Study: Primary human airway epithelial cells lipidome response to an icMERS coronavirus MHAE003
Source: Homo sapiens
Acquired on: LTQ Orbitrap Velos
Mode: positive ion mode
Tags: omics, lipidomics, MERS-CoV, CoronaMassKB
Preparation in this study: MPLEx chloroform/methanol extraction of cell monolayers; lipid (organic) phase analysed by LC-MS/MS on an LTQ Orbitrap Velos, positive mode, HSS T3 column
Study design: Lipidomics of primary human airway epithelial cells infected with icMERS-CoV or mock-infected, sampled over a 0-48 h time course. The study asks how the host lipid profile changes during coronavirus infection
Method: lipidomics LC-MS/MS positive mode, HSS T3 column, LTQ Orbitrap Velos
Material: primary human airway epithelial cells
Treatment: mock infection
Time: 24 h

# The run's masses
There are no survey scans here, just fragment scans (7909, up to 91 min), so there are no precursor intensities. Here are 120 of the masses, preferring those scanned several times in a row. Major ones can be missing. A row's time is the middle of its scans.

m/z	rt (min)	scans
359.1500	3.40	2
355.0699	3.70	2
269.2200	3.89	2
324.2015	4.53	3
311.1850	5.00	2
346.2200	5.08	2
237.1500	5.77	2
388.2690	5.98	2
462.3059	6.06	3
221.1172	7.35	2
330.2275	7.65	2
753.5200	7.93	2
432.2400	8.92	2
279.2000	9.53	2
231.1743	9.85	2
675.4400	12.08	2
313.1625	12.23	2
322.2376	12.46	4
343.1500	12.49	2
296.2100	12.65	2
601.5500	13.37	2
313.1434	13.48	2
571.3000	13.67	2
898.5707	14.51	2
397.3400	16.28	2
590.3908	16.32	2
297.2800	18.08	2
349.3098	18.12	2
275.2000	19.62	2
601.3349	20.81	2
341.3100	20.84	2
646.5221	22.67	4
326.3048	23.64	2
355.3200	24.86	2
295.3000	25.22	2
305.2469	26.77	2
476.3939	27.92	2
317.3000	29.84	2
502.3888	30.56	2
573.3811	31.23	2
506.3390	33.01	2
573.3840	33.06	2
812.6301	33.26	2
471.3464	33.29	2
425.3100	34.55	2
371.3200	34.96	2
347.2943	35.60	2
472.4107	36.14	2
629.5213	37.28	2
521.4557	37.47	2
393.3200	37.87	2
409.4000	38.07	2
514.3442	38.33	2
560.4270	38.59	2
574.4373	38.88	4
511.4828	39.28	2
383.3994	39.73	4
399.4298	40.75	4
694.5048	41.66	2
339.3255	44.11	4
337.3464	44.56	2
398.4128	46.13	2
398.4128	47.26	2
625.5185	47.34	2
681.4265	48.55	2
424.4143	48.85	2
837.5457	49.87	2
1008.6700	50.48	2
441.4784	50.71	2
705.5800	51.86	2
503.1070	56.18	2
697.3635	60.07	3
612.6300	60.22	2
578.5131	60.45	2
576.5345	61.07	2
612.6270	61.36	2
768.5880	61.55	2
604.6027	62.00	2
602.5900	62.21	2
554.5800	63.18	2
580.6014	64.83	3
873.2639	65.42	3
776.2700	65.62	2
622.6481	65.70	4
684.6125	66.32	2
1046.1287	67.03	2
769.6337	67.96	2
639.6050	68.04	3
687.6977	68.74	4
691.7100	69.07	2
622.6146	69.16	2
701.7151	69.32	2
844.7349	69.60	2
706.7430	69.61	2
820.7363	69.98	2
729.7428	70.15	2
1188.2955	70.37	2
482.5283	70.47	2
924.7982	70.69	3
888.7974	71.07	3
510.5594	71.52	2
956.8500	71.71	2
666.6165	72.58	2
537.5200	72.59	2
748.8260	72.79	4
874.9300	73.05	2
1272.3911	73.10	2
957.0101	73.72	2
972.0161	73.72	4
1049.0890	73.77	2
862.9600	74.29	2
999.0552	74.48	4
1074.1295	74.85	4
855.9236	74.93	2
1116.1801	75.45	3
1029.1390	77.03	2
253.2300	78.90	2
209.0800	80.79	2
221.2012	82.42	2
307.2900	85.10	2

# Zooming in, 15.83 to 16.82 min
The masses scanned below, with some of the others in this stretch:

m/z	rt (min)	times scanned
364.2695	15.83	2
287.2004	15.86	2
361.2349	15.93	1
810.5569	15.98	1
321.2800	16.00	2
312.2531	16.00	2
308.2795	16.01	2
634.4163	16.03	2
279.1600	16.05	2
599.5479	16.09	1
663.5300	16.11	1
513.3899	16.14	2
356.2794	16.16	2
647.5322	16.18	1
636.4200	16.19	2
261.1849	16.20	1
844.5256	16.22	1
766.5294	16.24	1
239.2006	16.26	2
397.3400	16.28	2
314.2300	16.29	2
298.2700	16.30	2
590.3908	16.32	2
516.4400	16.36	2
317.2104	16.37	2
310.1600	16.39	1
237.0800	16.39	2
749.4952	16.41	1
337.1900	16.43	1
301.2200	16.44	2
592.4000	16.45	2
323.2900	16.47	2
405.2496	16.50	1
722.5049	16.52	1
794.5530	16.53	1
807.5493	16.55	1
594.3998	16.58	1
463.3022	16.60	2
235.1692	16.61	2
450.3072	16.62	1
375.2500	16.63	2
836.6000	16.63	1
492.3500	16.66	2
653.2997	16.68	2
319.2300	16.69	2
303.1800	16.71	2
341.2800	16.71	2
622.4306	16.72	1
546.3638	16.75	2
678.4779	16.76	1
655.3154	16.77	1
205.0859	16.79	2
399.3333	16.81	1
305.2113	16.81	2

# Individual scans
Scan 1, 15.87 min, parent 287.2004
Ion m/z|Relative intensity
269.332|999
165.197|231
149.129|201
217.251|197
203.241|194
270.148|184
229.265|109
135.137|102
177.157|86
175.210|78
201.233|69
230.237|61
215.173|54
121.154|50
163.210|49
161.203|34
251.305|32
The ion is C19H27O2+. This scan alone may not settle the call. Much of the strong signal is not assigned to this ion.

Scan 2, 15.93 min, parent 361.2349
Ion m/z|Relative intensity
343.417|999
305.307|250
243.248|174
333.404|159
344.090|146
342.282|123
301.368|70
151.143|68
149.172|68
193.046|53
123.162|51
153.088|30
Tentative composition C20H34NaO4+. This ion alone may not settle the call. Much of the strong signal is not assigned to this ion.

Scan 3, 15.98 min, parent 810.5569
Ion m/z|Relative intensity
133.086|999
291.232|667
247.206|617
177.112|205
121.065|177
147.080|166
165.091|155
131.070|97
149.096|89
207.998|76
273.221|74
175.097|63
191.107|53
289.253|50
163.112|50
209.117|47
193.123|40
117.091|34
Tentatively CCCCCCCCCc1ccc(OCCOCCOCCOCCOCCOCCOCCOCCOCCOCCOCCOCCOCCO)cc1 or a related isomer (C41H76O14, [M+NH4]+). Class: Phenol ethers.
Fragment ions: 121.065 C8H9O+ | 131.070 C6H11O3+ | 133.086 C6H13O3+ | 147.080 C10H11O+ | 149.096 C10H13O+ | 163.112 C11H15O+ | 165.091 C10H13O2+ | 175.097 C8H15O4+ | 177.112 C8H17O4+ | 191.107 C12H15O2+ | 193.123 C12H17O2+ | 209.117 C12H17O3+ | 247.206 C17H27O+ | 273.221 C19H29O+ | 289.253 C20H33O+ | 291.232 C19H31O2+
Structure candidates for C41H76O14 [M+NH4]+, most likely first: 0.38 CCCCCCCCCc1ccc(OCCOCCOCCOCCOCCOCCOCCOCCOCCOCCOCCOCCOCCO)cc1 | 0.06 CCC(C)CCC(CC)c1ccc(OCCOCCOCCOCCOCCOCCOCCOCCOCCOCCOCCOCCOCCO)cc1 | 0.05 CCCCCCC(C)(C)c1ccc(OCCOCCOCCOCCOCCOCCOCCOCCOCCOCCOCCOCCOCCO)cc1 | 0.04 CCCCCC(C)(CC)c1ccc(OCCOCCOCCOCCOCCOCCOCCOCCOCCOCCOCCOCCOCCO)cc1 | 0.47 something else

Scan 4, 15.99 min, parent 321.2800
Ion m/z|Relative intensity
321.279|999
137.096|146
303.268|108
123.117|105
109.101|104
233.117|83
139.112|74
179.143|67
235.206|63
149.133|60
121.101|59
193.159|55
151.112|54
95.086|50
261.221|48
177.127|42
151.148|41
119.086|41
C21H37O2+; most likely C21H36O2 as [M+H]+. No structure assigned.
Fragment ions: 95.086 C7H11+ | 109.101 C8H13+ | 119.086 C9H11+ | 121.101 C9H13+ | 123.117 C9H15+ loss of C12H22O2 | 137.096 C9H13O+ loss of C12H24O | 139.112 C9H15O+ loss of C12H22O | 149.133 C11H17+ loss of C10H20O2 | 151.112 C10H15O+ loss of C11H22O | 151.148 C11H19+ loss of C10H18O2 | 177.127 C12H17O+ loss of C9H20O | 179.143 C12H19O+ loss of C9H18O | 193.159 C13H21O+ loss of C8H16O | 235.206 C16H27O+ loss of C5H10O | 261.221 C18H29O+ loss of C3H8O | 303.268 C21H35O+ loss of H2O | 321.279 C21H37O2+ precursor

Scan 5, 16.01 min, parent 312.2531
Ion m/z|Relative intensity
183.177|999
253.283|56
Tentative composition C18H34NO3+. This scan alone may not settle the call. Much of the strong signal is not assigned to this ion.

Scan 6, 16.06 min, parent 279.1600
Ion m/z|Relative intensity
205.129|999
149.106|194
Tentative composition C16H23O4+. This scan alone may not settle the call. Much of the strong signal is not assigned to this ion.

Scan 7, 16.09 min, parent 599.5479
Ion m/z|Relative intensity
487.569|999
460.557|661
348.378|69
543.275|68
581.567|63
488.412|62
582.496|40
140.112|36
The ion is C35H67N8+. This scan alone may not settle the call. Much of the strong signal is not assigned to this ion.

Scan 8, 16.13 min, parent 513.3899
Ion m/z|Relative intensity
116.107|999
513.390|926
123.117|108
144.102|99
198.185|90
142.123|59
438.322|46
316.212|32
C28H53N2O6+; most likely C28H52N2O6 as [M+H]+. No structure assigned.
Fragment ions: 116.107 C6H14NO+ | 123.117 C9H15+ | 142.123 C8H16NO+ | 144.102 C7H14NO2+ | 198.185 C12H24NO+ | 438.322 C25H44NO5+ loss of C3H9NO | 513.390 C28H53N2O6+ precursor
Structure candidates for C28H52N2O6 [M+H]+, most likely first: 0.12 CCCON1C(C)(C)CC(OC(=O)CCC(=O)OC2CC(C)(C)N(OCCC)C(C)(C)C2)CC1(C)C | 0.11 CC(C)ON1C(C)(C)CC(OC(=O)CCC(=O)OC2CC(C)(C)N(OC(C)C)C(C)(C)C2)CC1(C)C | 0.07 COCCN1C(C)(C)CC(OC(=O)CCC(=O)OC2CC(C)(C)N(CCOC)C(C)(C)C2)CC1(C)C (in silico) | 0.70 something else

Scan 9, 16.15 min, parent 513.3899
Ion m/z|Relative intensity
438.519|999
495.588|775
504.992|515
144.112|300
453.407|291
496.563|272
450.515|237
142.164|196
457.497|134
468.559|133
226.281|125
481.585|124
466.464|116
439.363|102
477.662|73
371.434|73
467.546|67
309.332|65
The ion is C28H53N2O6+. This scan alone may not settle the call. Much of the strong signal is not assigned to this ion.

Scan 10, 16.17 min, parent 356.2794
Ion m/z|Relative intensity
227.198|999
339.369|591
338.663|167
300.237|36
The ion is C20H38NO4+. This scan alone may not settle the call. Much of the strong signal is not assigned to this ion.

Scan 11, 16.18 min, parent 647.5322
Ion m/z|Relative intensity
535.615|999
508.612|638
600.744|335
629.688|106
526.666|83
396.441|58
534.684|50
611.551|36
Reads as inorganic or metal-containing ion.

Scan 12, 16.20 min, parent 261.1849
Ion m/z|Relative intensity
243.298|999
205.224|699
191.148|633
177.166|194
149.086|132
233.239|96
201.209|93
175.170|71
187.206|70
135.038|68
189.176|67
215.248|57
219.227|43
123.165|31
Tentative composition C17H25O2+. This scan alone may not settle the call. Much of the strong signal is not assigned to this ion.

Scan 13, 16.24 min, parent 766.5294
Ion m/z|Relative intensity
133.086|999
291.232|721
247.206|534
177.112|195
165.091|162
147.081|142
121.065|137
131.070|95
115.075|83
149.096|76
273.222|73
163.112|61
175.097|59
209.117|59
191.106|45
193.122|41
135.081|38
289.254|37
Tentatively CCCCCCCCCc1ccc(OCCOCCOCCOCCOCCOCCOCCOCCOCCOCCOCCOCCO)cc1 or a related isomer (C39H72O13, [M+NH4]+). Class: Phenol ethers.
Fragment ions: 115.075 C6H11O2+ | 121.065 C8H9O+ | 131.070 C6H11O3+ | 133.086 C6H13O3+ | 147.081 C10H11O+ | 149.096 C10H13O+ | 163.112 C11H15O+ | 165.091 C10H13O2+ | 175.097 C8H15O4+ | 177.112 C8H17O4+ | 191.106 C12H15O2+ | 193.122 C12H17O2+ | 209.117 C12H17O3+ | 247.206 C17H27O+ | 273.222 C19H29O+ | 291.232 C19H31O2+
Structure candidates for C39H72O13 [M+NH4]+, most likely first: 0.36 CCCCCCCCCc1ccc(OCCOCCOCCOCCOCCOCCOCCOCCOCCOCCOCCOCCO)cc1 | 0.04 CCC(C)CCC(CC)c1ccc(OCCOCCOCCOCCOCCOCCOCCOCCOCCOCCOCCOCCO)cc1 | 0.03 CCCCCCC(C)(C)c1ccc(OCCOCCOCCOCCOCCOCCOCCOCCOCCOCCOCCOCCO)cc1 | 0.57 something else

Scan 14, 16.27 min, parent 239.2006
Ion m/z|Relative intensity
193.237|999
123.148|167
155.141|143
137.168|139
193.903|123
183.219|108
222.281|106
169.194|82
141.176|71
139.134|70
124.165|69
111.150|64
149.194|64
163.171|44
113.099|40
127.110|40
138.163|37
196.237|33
Tentative composition C15H27O2+. This scan alone may not settle the call. Much of the strong signal is not assigned to this ion.

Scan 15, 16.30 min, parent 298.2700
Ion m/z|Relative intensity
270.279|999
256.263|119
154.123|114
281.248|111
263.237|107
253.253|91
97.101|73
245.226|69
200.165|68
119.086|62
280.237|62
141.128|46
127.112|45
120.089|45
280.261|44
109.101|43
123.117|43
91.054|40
Fragments with one fitting formula: 97.101 C7H13+.

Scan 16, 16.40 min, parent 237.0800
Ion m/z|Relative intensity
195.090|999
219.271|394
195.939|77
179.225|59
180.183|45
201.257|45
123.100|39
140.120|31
Tentative composition C10H13N4OS+. This scan alone may not settle the call. Much of the strong signal is not assigned to this ion.

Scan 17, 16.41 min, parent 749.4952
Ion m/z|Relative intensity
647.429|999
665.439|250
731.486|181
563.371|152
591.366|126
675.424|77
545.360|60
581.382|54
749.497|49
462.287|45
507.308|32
Mass differences fit H2O to 731.486. Ranked ion formulas (unconfirmed): C46H69O8+ 0.75; C41H69N2O10+ 0.18. The first would be C46H68O8 as [M+H]+. Assuming C46H69O8+: assigned product ions: 731.486 C46H67O7+, 675.424 C42H59O7+, 665.439 C41H61O7+, 647.429 C41H59O6+, 591.366 C37H51O6+, 581.382 C36H53O6+, 563.371 C36H51O5+, 545.360 C36H49O4+.

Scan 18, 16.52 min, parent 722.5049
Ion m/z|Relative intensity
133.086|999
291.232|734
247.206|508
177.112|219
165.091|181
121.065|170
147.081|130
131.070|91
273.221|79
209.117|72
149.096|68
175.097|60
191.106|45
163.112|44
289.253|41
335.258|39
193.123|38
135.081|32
Tentatively CCCCCCCCCc1ccc(OCCOCCOCCOCCOCCOCCOCCOCCOCCOCCOCCO)cc1 or a related isomer (C37H68O12, [M+NH4]+). Class: Phenol ethers.
Fragment ions: 121.065 C8H9O+ | 131.070 C6H11O3+ | 133.086 C6H13O3+ | 147.081 C10H11O+ | 149.096 C10H13O+ | 163.112 C11H15O+ | 165.091 C10H13O2+ | 175.097 C8H15O4+ | 177.112 C8H17O4+ | 191.106 C12H15O2+ | 209.117 C12H17O3+ | 247.206 C17H27O+ | 273.221 C19H29O+ | 289.253 C20H33O+ | 291.232 C19H31O2+
Structure candidates for C37H68O12 [M+NH4]+, most likely first: 0.39 CCCCCCCCCc1ccc(OCCOCCOCCOCCOCCOCCOCCOCCOCCOCCOCCO)cc1 | 0.05 CCCCCCC(C)(C)c1ccc(OCCOCCOCCOCCOCCOCCOCCOCCOCCOCCOCCO)cc1 | 0.05 CCC(C)CCC(CC)c1ccc(OCCOCCOCCOCCOCCOCCOCCOCCOCCOCCOCCO)cc1 | 0.04 CCCCCC(C)(CC)c1ccc(OCCOCCOCCOCCOCCOCCOCCOCCOCCOCCOCCO)cc1 | 0.47 something else

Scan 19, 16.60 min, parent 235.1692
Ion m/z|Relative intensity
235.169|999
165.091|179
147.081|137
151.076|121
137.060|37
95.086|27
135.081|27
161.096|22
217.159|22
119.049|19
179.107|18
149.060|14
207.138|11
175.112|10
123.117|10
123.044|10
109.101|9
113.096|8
C15H23O2+; most likely C15H22O2 as [M+H]+. No structure assigned.
Fragment ions: 95.086 C7H11+ loss of C8H12O2 | 109.101 C8H13+ loss of C7H10O2 | 113.096 C7H13O+ loss of C8H10O | 119.049 C8H7O+ loss of C7H16O | 123.044 C7H7O2+ loss of C8H16 | 123.117 C9H15+ loss of C6H8O2 | 135.081 C9H11O+ loss of C6H12O | 137.060 C8H9O2+ loss of C7H14 | 147.081 C10H11O+ loss of C5H12O | 149.060 C9H9O2+ loss of C6H14 | 151.076 C9H11O2+ loss of C6H12 | 161.096 C11H13O+ loss of C4H10O | 165.091 C10H13O2+ loss of C5H10 | 175.112 C12H15O+ loss of C3H8O | 179.107 C11H15O2+ loss of C4H8 | 207.138 C13H19O2+ loss of C2H4 | 217.159 C15H21O+ loss of H2O | 235.169 C15H23O2+ precursor

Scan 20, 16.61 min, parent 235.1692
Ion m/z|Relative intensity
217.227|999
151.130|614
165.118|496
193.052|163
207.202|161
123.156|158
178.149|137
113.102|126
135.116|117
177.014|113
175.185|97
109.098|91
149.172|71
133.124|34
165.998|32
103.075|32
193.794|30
The ion is C15H23O2+. This scan alone may not settle the call. Much of the strong signal is not assigned to this ion.

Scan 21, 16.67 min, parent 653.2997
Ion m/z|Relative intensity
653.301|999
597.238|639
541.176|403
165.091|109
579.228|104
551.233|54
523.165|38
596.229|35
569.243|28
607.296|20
Mass differences fit C4H8 to 597.238. Ranked ion formulas (unconfirmed): C29H49O16+ 0.82. The first would be C29H48O16 as [M+H]+. Assuming C29H49O16+: assigned product ions: 597.238 C25H41O16+, 579.228 C25H39O15+, 569.243 C24H41O15+, 551.233 C24H39O14+, 541.176 C21H33O16+, 523.165 C21H31O15+, 165.091 C10H13O2+.

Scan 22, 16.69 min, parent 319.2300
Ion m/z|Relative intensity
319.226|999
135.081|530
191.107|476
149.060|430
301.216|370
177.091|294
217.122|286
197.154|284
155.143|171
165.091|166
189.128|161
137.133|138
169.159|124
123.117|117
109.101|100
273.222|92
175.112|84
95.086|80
Fragments with one fitting formula: 109.101 C8H13+, 95.086 C7H11+.

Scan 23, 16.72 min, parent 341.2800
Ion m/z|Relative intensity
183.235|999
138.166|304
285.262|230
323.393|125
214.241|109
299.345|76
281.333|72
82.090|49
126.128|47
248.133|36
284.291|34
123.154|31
Tentative composition C19H37N2O3+. This scan alone may not settle the call. Much of the strong signal is not assigned to this ion.

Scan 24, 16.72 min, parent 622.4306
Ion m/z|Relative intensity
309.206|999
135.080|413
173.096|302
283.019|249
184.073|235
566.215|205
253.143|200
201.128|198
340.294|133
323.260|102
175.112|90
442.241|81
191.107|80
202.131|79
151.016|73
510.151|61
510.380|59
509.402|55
C35H60NO8+; most likely C35H56O8 as [M+NH4]+. No structure assigned.
Fragment ions: 135.080 C9H11O+ | 173.096 C12H13O+ | 175.112 C12H15O+ | 191.107 C12H15O2+ | 201.128 C14H17O+ | 253.143 C14H21O4+ | 309.206 C18H29O4+ | 323.260 C20H35O3+ | 442.241 C22H36NO8+ loss of C13H24 | 510.380 C29H52NO6+ loss of C6H8O2

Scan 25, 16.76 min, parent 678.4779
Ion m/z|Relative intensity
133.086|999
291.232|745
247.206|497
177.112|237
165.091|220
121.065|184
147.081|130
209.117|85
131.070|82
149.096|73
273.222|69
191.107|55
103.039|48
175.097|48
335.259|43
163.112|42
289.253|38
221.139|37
Tentatively CCCCCCCCCc1ccc(OCCOCCOCCOCCOCCOCCOCCOCCOCCOCCO)cc1 or a related isomer (C35H64O11, [M+NH4]+). Class: Phenol ethers.
Fragment ions: 103.039 C4H7O3+ | 121.065 C8H9O+ | 131.070 C6H11O3+ | 133.086 C6H13O3+ | 147.081 C10H11O+ | 149.096 C10H13O+ | 163.112 C11H15O+ | 165.091 C10H13O2+ | 175.097 C8H15O4+ | 177.112 C8H17O4+ | 191.107 C12H15O2+ | 209.117 C12H17O3+ | 247.206 C17H27O+ | 273.222 C19H29O+ | 291.232 C19H31O2+ | 335.259 C21H35O3+
Structure candidates for C35H64O11 [M+NH4]+, most likely first: 0.34 CCCCCCCCCc1ccc(OCCOCCOCCOCCOCCOCCOCCOCCOCCOCCO)cc1 | 0.06 CC(C)CC(C)CC(C)c1ccc(OCCOCCOCCOCCOCCOCCOCCOCCOCCOCCO)cc1 | 0.06 CCC(C)CCC(CC)c1ccc(OCCOCCOCCOCCOCCOCCOCCOCCOCCOCCO)cc1 | 0.04 CCCCCCC(C)(C)c1ccc(OCCOCCOCCOCCOCCOCCOCCOCCOCCOCCO)cc1 | 0.03 CC(C)CCCCCCc1ccc(OCCOCCOCCOCCOCCOCCOCCOCCOCCOCCO)cc1 | 0.47 something else

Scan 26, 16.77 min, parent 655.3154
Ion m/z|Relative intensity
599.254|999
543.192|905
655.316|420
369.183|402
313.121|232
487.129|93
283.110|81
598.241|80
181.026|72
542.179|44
Best formula C35H39FN8O4 as [M+H]+; not identified further.
Fragment ions: 487.129 C23H16FN8O4+ loss of C12H24 | 543.192 C27H24FN8O4+ loss of C8H16 | 599.254 C31H32FN8O4+ loss of C4H8 | 655.316 C35H40FN8O4+ precursor

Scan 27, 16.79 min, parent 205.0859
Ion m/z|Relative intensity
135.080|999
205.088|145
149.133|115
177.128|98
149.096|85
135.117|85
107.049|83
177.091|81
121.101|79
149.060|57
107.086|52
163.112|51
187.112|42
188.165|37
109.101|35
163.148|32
Tentative composition C12H13O3+.
Fragment ions: 107.049 C7H7O+ loss of C5H6O2 | 107.086 C8H11+ loss of C4H2O3 | 121.101 C9H13+ loss of C3O3 | 135.080 C9H11O+ loss of C3H2O2 | 149.060 C9H9O2+ loss of C3H4O | 149.096 C10H13O+ loss of C2O2 | 177.091 C11H13O2+ loss of CO | 205.088 C12H13O3+ precursor

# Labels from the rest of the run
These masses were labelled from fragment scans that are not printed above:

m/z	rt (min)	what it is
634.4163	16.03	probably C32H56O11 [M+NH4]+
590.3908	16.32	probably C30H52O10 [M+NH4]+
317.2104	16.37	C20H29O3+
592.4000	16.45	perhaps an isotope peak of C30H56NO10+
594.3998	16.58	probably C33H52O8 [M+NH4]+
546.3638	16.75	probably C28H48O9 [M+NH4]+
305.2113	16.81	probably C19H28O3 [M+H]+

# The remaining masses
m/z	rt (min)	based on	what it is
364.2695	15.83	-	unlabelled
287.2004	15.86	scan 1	probably C19H27O2+ (the spectrum may be mixed)
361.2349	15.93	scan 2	tentatively C20H34NaO4+ (the spectrum may be mixed)
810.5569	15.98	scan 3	tentatively CCCCCCCCCc1ccc(OCCOCCOCCOCCOCCOCCOCCOCCOCCOCCOCCOCCOCCO)cc1 or an isomer, C41H76O14 [M+NH4]+, usually a lab contaminant
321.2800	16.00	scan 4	probably C21H36O2 [M+H]+
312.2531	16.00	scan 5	tentatively C18H34NO3+ (the spectrum may be mixed)
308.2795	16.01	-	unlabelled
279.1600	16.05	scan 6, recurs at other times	tentatively C16H23O4+ (the spectrum may be mixed) (perhaps background, or a peak's tail)
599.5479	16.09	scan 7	probably C35H67N8+ (the spectrum may be mixed)
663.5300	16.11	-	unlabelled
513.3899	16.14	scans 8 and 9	probably C28H52N2O6 [M+H]+
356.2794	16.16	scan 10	probably C20H38NO4+ (the spectrum may be mixed)
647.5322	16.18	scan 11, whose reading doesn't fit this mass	unlabelled
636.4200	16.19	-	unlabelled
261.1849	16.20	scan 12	tentatively C17H25O2+ (the spectrum may be mixed)
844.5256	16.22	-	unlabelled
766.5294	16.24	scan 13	tentatively CCCCCCCCCc1ccc(OCCOCCOCCOCCOCCOCCOCCOCCOCCOCCOCCOCCO)cc1 or an isomer, C39H72O13 [M+NH4]+, usually a lab contaminant
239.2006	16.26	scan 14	tentatively C15H27O2+ (the spectrum may be mixed)
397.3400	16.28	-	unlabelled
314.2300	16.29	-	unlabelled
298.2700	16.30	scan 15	unlabelled
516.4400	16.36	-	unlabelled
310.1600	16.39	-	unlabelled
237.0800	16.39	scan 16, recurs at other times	tentatively C10H13N4OS+ (the spectrum may be mixed) (perhaps background, or a peak's tail)
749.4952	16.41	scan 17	unlabelled
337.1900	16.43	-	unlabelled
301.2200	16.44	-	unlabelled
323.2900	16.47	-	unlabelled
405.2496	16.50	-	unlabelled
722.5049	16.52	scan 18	tentatively CCCCCCCCCc1ccc(OCCOCCOCCOCCOCCOCCOCCOCCOCCOCCOCCO)cc1 or an isomer, C37H68O12 [M+NH4]+, usually a lab contaminant
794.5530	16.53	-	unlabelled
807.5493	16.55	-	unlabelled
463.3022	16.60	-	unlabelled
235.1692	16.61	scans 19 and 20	probably C15H22O2 [M+H]+
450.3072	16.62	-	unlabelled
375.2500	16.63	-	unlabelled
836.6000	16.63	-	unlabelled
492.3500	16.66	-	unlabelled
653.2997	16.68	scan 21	unlabelled
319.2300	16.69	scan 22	unlabelled
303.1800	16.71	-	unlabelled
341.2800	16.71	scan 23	tentatively C19H37N2O3+ (the spectrum may be mixed)
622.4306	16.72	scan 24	probably C35H56O8 [M+NH4]+
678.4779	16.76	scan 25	tentatively CCCCCCCCCc1ccc(OCCOCCOCCOCCOCCOCCOCCOCCOCCOCCO)cc1 or an isomer, C35H64O11 [M+NH4]+, usually a lab contaminant
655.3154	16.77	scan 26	probably C35H39FN8O4 [M+H]+
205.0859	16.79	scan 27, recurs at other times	tentatively C12H13O3+ (perhaps background, or a peak's tail)
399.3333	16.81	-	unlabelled